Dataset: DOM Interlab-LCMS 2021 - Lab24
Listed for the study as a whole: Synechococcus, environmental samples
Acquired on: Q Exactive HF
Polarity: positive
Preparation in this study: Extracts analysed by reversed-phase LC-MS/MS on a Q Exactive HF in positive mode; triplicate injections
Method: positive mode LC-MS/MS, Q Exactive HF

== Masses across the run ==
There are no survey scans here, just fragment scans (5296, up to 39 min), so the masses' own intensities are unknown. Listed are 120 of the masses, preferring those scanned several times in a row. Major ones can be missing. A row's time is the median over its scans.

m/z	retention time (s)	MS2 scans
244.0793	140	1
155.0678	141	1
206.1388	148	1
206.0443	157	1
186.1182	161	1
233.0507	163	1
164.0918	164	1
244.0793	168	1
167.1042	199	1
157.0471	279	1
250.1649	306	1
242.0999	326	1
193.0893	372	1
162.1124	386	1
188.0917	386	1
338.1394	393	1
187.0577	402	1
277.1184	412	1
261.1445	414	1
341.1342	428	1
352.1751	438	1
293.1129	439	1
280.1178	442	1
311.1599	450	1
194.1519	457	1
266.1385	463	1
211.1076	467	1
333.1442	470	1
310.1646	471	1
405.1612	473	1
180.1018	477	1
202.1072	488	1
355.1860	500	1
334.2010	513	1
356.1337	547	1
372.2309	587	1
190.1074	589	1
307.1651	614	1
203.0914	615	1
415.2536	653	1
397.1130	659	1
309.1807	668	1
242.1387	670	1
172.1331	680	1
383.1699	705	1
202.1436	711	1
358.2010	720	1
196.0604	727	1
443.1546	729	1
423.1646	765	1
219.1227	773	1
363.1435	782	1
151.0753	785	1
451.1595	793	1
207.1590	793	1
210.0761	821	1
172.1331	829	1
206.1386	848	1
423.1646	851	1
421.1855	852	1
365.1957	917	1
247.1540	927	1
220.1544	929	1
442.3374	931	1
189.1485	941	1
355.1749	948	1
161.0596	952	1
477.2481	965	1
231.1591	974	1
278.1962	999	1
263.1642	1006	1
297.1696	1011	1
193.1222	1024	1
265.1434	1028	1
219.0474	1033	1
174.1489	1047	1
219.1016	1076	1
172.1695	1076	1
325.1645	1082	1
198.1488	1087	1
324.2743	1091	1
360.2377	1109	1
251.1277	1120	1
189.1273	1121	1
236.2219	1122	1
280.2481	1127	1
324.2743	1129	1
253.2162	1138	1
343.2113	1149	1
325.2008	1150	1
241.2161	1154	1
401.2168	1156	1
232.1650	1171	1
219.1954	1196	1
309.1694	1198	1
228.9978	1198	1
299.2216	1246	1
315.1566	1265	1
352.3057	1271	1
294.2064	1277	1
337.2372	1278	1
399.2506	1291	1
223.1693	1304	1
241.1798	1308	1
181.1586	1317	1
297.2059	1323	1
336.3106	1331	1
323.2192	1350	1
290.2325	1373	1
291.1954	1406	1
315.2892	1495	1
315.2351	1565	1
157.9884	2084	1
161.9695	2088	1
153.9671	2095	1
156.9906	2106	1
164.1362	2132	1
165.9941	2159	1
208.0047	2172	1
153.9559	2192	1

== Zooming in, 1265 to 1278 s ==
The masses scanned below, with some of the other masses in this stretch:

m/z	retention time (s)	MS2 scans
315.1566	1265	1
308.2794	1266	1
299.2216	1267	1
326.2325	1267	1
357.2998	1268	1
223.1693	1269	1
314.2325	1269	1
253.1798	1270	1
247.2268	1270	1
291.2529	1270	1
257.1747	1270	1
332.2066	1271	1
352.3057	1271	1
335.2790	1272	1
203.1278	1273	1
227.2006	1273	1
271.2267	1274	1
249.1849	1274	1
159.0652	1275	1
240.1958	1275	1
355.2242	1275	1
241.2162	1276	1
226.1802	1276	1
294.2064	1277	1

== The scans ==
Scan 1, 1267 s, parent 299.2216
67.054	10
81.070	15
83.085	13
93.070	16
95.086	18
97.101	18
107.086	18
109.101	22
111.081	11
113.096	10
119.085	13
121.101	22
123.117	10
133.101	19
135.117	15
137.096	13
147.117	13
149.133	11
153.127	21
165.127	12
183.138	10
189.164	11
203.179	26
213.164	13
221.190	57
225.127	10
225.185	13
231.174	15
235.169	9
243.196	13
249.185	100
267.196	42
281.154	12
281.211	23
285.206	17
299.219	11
Tentatively the lipid FA 16:2;O2 methyl ester (C17H30O4, [M+H]+).
Fragment ions:
299.219 = precursor
285.206 = C16H29O4+ loss of CH2
281.211 = C17H29O3+ loss of H2O
267.196 = C16H27O3+ loss of CH4O
249.185 = C16H25O2+
243.196 = C14H27O3+ loss of C3H4O
235.169 = C15H23O2+
231.174 = C16H23O+
225.185 = C14H25O2+ loss of C3H6O2
221.190 = C15H25O+ loss of C2H6O3
213.164 = C16H21+
203.179 = C15H23+
189.164 = C14H21+
183.138 = C11H19O2+ loss of C6H12O2
165.127 = C11H17O+ loss of C6H14O3
153.127 = C10H17O+ loss of C7H14O3
149.133 = C11H17+ loss of C6H14O4
147.117 = C11H15+
137.096 = C9H13O+ loss of C8H18O3
135.117 = C10H15+ loss of C7H16O4
133.101 = C10H13+
123.117 = C9H15+ loss of C8H16O4
121.101 = C9H13+ loss of C8H18O4
119.085 = C9H11+
113.096 = C7H13O+ loss of C10H18O3
111.081 = C7H11O+ loss of C10H20O3
109.101 = C8H13+ loss of C9H18O4
107.086 = C8H11+ loss of C9H20O4
97.101 = C7H13+
95.086 = C7H11+
93.070 = C7H9+
83.085 = C6H11+
81.070 = C6H9+
67.054 = C5H7+

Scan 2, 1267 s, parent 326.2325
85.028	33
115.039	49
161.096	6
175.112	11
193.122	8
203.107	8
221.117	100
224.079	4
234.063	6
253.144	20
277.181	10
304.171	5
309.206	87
Tentative composition C18H32NO4+.
Fragment ions:
309.206 = C18H29O4+ loss of NH3
277.181 = C17H25O3+
253.144 = C14H21O4+ loss of C4H11N
193.122 = C12H17O2+ loss of C6H15NO2
175.112 = C12H15O+
161.096 = C11H13O+
115.039 = C5H7O3+
85.028 = C4H5O2+

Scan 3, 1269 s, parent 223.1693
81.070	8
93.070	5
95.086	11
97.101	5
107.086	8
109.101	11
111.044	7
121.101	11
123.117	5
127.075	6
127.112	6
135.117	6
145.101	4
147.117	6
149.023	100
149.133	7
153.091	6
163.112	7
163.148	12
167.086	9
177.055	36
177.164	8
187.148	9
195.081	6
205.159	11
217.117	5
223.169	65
Ion formula C14H23O2+; adduct and structure open. Some main peaks are unassigned, so the spectrum may be mixed.

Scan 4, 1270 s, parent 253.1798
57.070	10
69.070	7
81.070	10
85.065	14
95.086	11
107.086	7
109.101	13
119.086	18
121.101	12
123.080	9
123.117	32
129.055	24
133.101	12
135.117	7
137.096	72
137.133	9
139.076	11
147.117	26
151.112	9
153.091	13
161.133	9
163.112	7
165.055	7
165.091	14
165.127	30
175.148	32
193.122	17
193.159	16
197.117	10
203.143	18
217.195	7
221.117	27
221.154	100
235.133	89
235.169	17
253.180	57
Likely formula C15H24O3 ([M+H]+, ion C15H25O3+).
Fragment ions:
253.180 = precursor
235.169 = C15H23O2+ loss of H2O
221.154 = C14H21O2+ loss of CH4O
203.143 = C14H19O+
197.117 = C11H17O3+ loss of C4H8
193.159 = C13H21O+ loss of C2H4O2
193.122 = C12H17O2+ loss of C3H8O
175.148 = C13H19+ loss of C2H6O3
165.127 = C11H17O+ loss of C4H8O2
165.091 = C10H13O2+ loss of C5H12O
163.112 = C11H15O+ loss of C4H10O2
161.133 = C12H17+ loss of C3H8O3
153.091 = C9H13O2+ loss of C6H12O
151.112 = C10H15O+ loss of C5H10O2
147.117 = C11H15+ loss of C4H10O3
139.076 = C8H11O2+ loss of C7H14O
137.133 = C10H17+ loss of C5H8O3
137.096 = C9H13O+ loss of C6H12O2
135.117 = C10H15+ loss of C5H10O3
133.101 = C10H13+ loss of C5H12O3
129.055 = C6H9O3+ loss of C9H16
123.117 = C9H15+ loss of C6H10O3
123.080 = C8H11O+ loss of C7H14O2
121.101 = C9H13+ loss of C6H12O3
119.086 = C9H11+ loss of C6H14O3
109.101 = C8H13+ loss of C7H12O3
107.086 = C8H11+ loss of C7H14O3
95.086 = C7H11+ loss of C8H14O3
85.065 = C5H9O+ loss of C10H16O2
81.070 = C6H9+ loss of C9H16O3
69.070 = C5H9+ loss of C10H16O3
57.070 = C4H9+ loss of C11H16O3

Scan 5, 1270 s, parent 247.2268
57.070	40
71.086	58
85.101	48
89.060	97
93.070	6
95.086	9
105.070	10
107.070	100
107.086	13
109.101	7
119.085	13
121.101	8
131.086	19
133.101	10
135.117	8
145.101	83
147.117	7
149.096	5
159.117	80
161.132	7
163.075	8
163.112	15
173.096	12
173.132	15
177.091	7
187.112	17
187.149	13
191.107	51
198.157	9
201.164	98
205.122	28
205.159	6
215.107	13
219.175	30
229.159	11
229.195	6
Likely formula C14H30O3 ([M+H]+, ion C14H31O3+).

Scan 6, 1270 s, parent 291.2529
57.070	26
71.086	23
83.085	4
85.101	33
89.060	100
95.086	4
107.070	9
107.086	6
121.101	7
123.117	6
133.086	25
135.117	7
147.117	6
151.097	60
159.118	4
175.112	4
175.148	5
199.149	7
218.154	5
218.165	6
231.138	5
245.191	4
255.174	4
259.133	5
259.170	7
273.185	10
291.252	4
Tentatively 2-[2-(2-decoxyethoxy)ethoxy]ethanol, CCCCCCCCCCOCCOCCOCCO or a related isomer (C16H34O4, [M+H]+). Likely class: Organooxygen compounds.
Fragment ions:
291.252 = precursor
175.148 = C13H19+
151.097 = C6H15O4+ loss of C10H20
147.117 = C11H15+
135.117 = C10H15+
123.117 = C9H15+
121.101 = C9H13+
107.086 = C8H11+
107.070 = C4H11O3+ loss of C12H24O
95.086 = C7H11+
85.101 = C6H13+
83.085 = C6H11+
71.086 = C5H11+
57.070 = C4H9+

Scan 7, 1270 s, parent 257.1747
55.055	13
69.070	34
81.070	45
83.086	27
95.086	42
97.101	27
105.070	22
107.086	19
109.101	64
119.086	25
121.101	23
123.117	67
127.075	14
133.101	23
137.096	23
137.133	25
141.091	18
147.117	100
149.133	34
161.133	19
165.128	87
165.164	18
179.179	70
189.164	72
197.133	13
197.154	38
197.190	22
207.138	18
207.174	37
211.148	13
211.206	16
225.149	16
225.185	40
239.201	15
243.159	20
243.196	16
Likely formula C14H24O4 ([M+H]+, ion C14H25O4+).
Fragment ions:
243.159 = C13H23O4+ loss of CH2
225.149 = C13H21O3+ loss of CH4O
207.138 = C13H19O2+
197.154 = C12H21O2+ loss of C2H4O2
179.179 = C13H23+ loss of CH2O4
165.164 = C12H21+ loss of C2H4O4
165.128 = C11H17O+ loss of C3H8O3
161.133 = C12H17+
149.133 = C11H17+ loss of C3H8O4
147.117 = C11H15+
141.091 = C8H13O2+ loss of C6H12O2
137.133 = C10H17+ loss of C4H8O4
137.096 = C9H13O+ loss of C5H12O3
133.101 = C10H13+
127.075 = C7H11O2+ loss of C7H14O2
123.117 = C9H15+ loss of C5H10O4
121.101 = C9H13+ loss of C5H12O4
119.086 = C9H11+
109.101 = C8H13+ loss of C6H12O4
107.086 = C8H11+ loss of C6H14O4
105.070 = C8H9+
97.101 = C7H13+ loss of C7H12O4
95.086 = C7H11+ loss of C7H14O4
83.086 = C6H11+ loss of C8H14O4
81.070 = C6H9+ loss of C8H16O4
69.070 = C5H9+ loss of C9H16O4
55.055 = C4H7+

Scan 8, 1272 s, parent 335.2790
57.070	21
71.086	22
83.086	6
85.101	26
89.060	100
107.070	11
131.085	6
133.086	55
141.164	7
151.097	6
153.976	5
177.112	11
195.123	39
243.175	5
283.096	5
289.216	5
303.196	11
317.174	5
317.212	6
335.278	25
Tentatively 2-[2-[2-(2-decoxyethoxy)ethoxy]ethoxy]ethanol, CCCCCCCCCCOCCOCCOCCOCCO or a related isomer (C18H38O5, [M+H]+). Likely class: Organooxygen compounds.
Fragment ions:
335.278 = precursor
195.123 = C8H19O5+ loss of C10H20
151.097 = C6H15O4+ loss of C12H24O
141.164 = C10H21+ loss of C8H18O5
131.085 = C10H11+
107.070 = C4H11O3+
85.101 = C6H13+
83.086 = C6H11+
71.086 = C5H11+
57.070 = C4H9+

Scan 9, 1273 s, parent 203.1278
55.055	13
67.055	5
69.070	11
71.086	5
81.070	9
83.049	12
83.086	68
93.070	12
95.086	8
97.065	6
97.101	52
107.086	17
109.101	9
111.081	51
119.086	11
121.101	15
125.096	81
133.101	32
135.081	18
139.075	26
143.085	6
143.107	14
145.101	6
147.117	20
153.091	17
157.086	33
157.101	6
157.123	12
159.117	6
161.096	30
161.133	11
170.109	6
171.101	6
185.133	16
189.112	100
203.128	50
[M+H]+ of C10H18O4; probably Sebacic acid, O=C(O)CCCCCCCCC(=O)O or a near isomer.
Possible structures for C10H18O4 [M+H]+ (probability):
Sebacic acid, O=C(O)CCCCCCCCC(=O)O (18%)
COC(=O)CCCCCCCC(=O)O (5%)
other (77%)
Fragment ions:
203.128 = precursor
189.112 = C9H17O4+ loss of CH2
171.101 = C9H15O3+ loss of CH4O
157.123 = C9H17O2+ loss of CH2O2
157.086 = C8H13O3+ loss of C2H6O
153.091 = C9H13O2+
143.107 = C8H15O2+ loss of C2H4O2
139.075 = C8H11O2+
135.081 = C9H11O+
125.096 = C8H13O+ loss of C2H6O3
121.101 = C9H13+
119.086 = C9H11+
111.081 = C7H11O+ loss of C3H8O3
109.101 = C8H13+ loss of C2H6O4
107.086 = C8H11+
97.101 = C7H13+ loss of C3H6O4
97.065 = C6H9O+ loss of C4H10O3
95.086 = C7H11+ loss of C3H8O4
93.070 = C7H9+
83.086 = C6H11+ loss of C4H8O4
83.049 = C5H7O+ loss of C5H12O3
81.070 = C6H9+ loss of C4H10O4
71.086 = C5H11+ loss of C5H8O4
69.070 = C5H9+ loss of C5H10O4
67.055 = C5H7+ loss of C5H12O4
55.055 = C4H7+ loss of C6H12O4

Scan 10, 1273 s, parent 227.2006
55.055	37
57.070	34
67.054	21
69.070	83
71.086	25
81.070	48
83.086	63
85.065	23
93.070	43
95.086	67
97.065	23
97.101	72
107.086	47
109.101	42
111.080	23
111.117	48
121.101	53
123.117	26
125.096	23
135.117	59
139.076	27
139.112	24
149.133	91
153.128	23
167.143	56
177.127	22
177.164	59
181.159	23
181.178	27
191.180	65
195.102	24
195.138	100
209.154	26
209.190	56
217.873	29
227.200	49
Ion formula C14H27O2+; adduct and structure open.
Fragment ions:
227.200 = precursor
209.190 = C14H25O+ loss of H2O
191.180 = C14H23+ loss of 2 H2O
181.159 = C12H21O+ loss of C2H6O
177.164 = C13H21+
167.143 = C11H19O+ loss of C3H8O
153.128 = C10H17O+ loss of C4H10O
149.133 = C11H17+
139.112 = C9H15O+ loss of C5H12O
125.096 = C8H13O+ loss of C6H14O
123.117 = C9H15+ loss of C5H12O2
121.101 = C9H13+
111.117 = C8H15+ loss of C6H12O2
111.080 = C7H11O+ loss of C7H16O
109.101 = C8H13+ loss of C6H14O2
107.086 = C8H11+
97.101 = C7H13+ loss of C7H14O2
97.065 = C6H9O+ loss of C8H18O
95.086 = C7H11+ loss of C7H16O2
93.070 = C7H9+
85.065 = C5H9O+ loss of C9H18O
83.086 = C6H11+ loss of C8H16O2
81.070 = C6H9+ loss of C8H18O2
71.086 = C5H11+ loss of C9H16O2
69.070 = C5H9+ loss of C9H18O2
67.054 = C5H7+ loss of C9H20O2
57.070 = C4H9+ loss of C10H18O2
55.055 = C4H7+ loss of C10H20O2

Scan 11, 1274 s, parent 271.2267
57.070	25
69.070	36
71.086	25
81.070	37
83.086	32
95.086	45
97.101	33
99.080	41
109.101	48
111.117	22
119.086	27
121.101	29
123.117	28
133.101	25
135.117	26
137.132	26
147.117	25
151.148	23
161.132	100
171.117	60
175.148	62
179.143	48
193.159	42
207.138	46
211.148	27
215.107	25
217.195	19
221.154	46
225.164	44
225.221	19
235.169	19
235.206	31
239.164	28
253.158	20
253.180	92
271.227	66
Ion formula C16H31O3+; adduct and structure open. This scan alone may not settle the call.
Fragment ions:
271.227 = precursor
235.206 = C16H27O+ loss of 2 H2O
225.221 = C15H29O+ loss of CH2O2
217.195 = C16H25+ loss of 3 H2O
193.159 = C13H21O+
175.148 = C13H19+
151.148 = C11H19+ loss of C5H12O3
147.117 = C11H15+
137.132 = C10H17+ loss of C6H14O3
135.117 = C10H15+
133.101 = C10H13+
123.117 = C9H15+ loss of C7H16O3
121.101 = C9H13+
119.086 = C9H11+
111.117 = C8H15+ loss of C8H16O3
109.101 = C8H13+ loss of C8H18O3
99.080 = C6H11O+ loss of C10H20O2
97.101 = C7H13+ loss of C9H18O3
95.086 = C7H11+ loss of C9H20O3
83.086 = C6H11+ loss of C10H20O3
81.070 = C6H9+ loss of C10H22O3
71.086 = C5H11+
69.070 = C5H9+
57.070 = C4H9+

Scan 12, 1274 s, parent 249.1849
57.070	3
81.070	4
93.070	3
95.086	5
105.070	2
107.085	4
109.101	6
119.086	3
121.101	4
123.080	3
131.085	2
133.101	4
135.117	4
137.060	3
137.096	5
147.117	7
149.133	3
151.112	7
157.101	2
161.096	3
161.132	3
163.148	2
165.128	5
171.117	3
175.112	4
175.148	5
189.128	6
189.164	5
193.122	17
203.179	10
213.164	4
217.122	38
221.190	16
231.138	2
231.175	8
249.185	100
Ion formula C16H25O2+; adduct and structure open.
Fragment ions:
249.185 = precursor
231.175 = C16H23O+ loss of H2O
221.190 = C15H25O+ loss of CO
213.164 = C16H21+ loss of 2 H2O
203.179 = C15H23+ loss of CH2O2
193.122 = C12H17O2+ loss of C4H8
189.164 = C14H21+ loss of C2H4O2
189.128 = C13H17O+ loss of C3H8O
175.148 = C13H19+ loss of C3H6O2
175.112 = C12H15O+ loss of C4H10O
171.117 = C13H15+
165.128 = C11H17O+ loss of C5H8O
163.148 = C12H19+ loss of C4H6O2
161.132 = C12H17+ loss of C4H8O2
161.096 = C11H13O+ loss of C5H12O
151.112 = C10H15O+ loss of C6H10O
149.133 = C11H17+ loss of C5H8O2
147.117 = C11H15+ loss of C5H10O2
137.096 = C9H13O+ loss of C7H12O
137.060 = C8H9O2+ loss of C8H16
135.117 = C10H15+ loss of C6H10O2
133.101 = C10H13+ loss of C6H12O2
131.085 = C10H11+ loss of C6H14O2
123.080 = C8H11O+ loss of C8H14O
121.101 = C9H13+ loss of C7H12O2
119.086 = C9H11+ loss of C7H14O2
109.101 = C8H13+ loss of C8H12O2
107.085 = C8H11+ loss of C8H14O2
105.070 = C8H9+ loss of C8H16O2
95.086 = C7H11+ loss of C9H14O2
93.070 = C7H9+ loss of C9H16O2
81.070 = C6H9+ loss of C10H16O2
57.070 = C4H9+ loss of C12H16O2

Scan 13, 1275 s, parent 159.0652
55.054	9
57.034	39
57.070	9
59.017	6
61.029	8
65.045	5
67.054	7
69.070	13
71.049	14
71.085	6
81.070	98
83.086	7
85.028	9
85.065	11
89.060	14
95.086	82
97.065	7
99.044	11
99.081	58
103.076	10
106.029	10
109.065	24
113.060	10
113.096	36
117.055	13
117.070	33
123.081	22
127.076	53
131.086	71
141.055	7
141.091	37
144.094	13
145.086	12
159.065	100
Likely formula C7H10O4 ([M+H]+, ion C7H11O4+).

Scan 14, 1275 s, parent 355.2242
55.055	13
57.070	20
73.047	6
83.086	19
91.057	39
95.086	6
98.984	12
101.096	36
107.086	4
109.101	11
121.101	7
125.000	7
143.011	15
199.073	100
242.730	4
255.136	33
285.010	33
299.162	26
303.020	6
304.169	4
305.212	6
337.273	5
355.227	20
Likely formula C16H35O6P ([M+H]+, ion C16H36O6P+).
Possible structures for C16H35O6P [M+H]+ (probability):
CCCCOCCOP(=O)(OCCCC)OCCOCCCC (in silico) (17%)
other (83%)
Fragment ions:
355.227 = precursor
299.162 = C12H28O6P+ loss of C4H8
255.136 = C10H24O5P+ loss of C6H12O
199.073 = C6H16O5P+ loss of C10H20O
143.011 = C2H8O5P+
125.000 = C2H6O4P+
121.101 = C9H13+
109.101 = C8H13+
107.086 = C8H11+
101.096 = C6H13O+
98.984 = H4O4P+
95.086 = C7H11+
83.086 = C6H11+
57.070 = C4H9+
55.055 = C4H7+

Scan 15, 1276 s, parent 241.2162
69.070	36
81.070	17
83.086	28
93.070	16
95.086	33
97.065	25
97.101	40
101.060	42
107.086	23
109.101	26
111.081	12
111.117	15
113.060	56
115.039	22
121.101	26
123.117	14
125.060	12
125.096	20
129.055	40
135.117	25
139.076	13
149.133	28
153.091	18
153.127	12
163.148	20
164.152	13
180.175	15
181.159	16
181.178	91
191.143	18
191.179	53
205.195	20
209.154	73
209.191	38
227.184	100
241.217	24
Ion formula C15H29O2+; adduct and structure open.
Fragment ions:
241.217 = precursor
209.191 = C14H25O+ loss of CH4O
205.195 = C15H25+ loss of 2 H2O
191.179 = C14H23+
181.159 = C12H21O+ loss of C3H8O
163.148 = C12H19+
153.127 = C10H17O+ loss of C5H12O
125.096 = C8H13O+ loss of C7H16O
123.117 = C9H15+ loss of C6H14O2
121.101 = C9H13+
113.060 = C6H9O2+ loss of C9H20
111.117 = C8H15+ loss of C7H14O2
111.081 = C7H11O+ loss of C8H18O
109.101 = C8H13+ loss of C7H16O2
107.086 = C8H11+
101.060 = C5H9O2+ loss of C10H20
97.101 = C7H13+ loss of C8H16O2
97.065 = C6H9O+ loss of C9H20O
95.086 = C7H11+ loss of C8H18O2
93.070 = C7H9+
83.086 = C6H11+ loss of C9H18O2
81.070 = C6H9+ loss of C9H20O2
69.070 = C5H9+ loss of C10H20O2

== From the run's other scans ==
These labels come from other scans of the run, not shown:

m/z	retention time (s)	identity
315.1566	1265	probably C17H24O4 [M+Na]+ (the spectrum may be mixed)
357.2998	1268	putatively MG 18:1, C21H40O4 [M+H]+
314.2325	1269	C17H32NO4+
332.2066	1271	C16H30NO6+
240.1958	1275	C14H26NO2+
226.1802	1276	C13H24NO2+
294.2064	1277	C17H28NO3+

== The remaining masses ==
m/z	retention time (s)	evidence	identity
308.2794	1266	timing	probably [M+NH4]+ of the molecule that gives 291.2529 (tentatively 2-[2-(2-decoxyethoxy)ethoxy]ethanol or an isomer), usually a lab contaminant
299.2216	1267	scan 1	tentatively FA 16:2;O2 methyl ester, C17H30O4 [M+H]+
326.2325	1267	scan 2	tentatively C18H32NO4+
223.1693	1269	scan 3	probably C14H23O2+ (the spectrum may be mixed)
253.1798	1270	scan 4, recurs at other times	probably C15H24O3 [M+H]+ (perhaps background, or a peak's tail)
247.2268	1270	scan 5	probably C14H30O3 [M+H]+
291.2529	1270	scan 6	tentatively 2-[2-(2-decoxyethoxy)ethoxy]ethanol or an isomer, C16H34O4 [M+H]+, usually a lab contaminant
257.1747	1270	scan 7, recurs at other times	probably C14H24O4 [M+H]+ (perhaps background, or a peak's tail)
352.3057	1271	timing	probably [M+NH4]+ of the molecule that gives 335.2790 (C18H38O5), usually a lab contaminant
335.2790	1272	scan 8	tentatively 2-[2-[2-(2-decoxyethoxy)ethoxy]ethoxy]ethanol or an isomer, C18H38O5 [M+H]+, usually a lab contaminant
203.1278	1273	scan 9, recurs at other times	likely Sebacic acid or an isomer, C10H18O4 [M+H]+ (perhaps background, or a peak's tail)
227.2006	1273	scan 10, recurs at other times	C14H27O2+ (perhaps background, or a peak's tail)
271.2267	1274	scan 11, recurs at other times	probably C16H31O3+ (perhaps background, or a peak's tail)
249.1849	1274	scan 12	C16H25O2+
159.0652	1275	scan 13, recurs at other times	probably C7H10O4 [M+H]+ (perhaps background, or a peak's tail)
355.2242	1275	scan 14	probably C16H35O6P [M+H]+
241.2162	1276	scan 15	C15H29O2+

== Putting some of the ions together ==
- At 1270 s, 2 masses probably come from one molecule, tentatively 2-[2-(2-decoxyethoxy)ethoxy]ethanol or an isomer (C16H34O4), usually a lab contaminant: 291.2529 [M+H]+ and 308.2794 [M+NH4]+.
- At 1272 s, 2 masses probably come from one molecule, tentatively 2-[2-[2-(2-decoxyethoxy)ethoxy]ethoxy]ethanol or an isomer (C18H38O5), usually a lab contaminant: 335.2790 [M+H]+ and 352.3057 [M+NH4]+.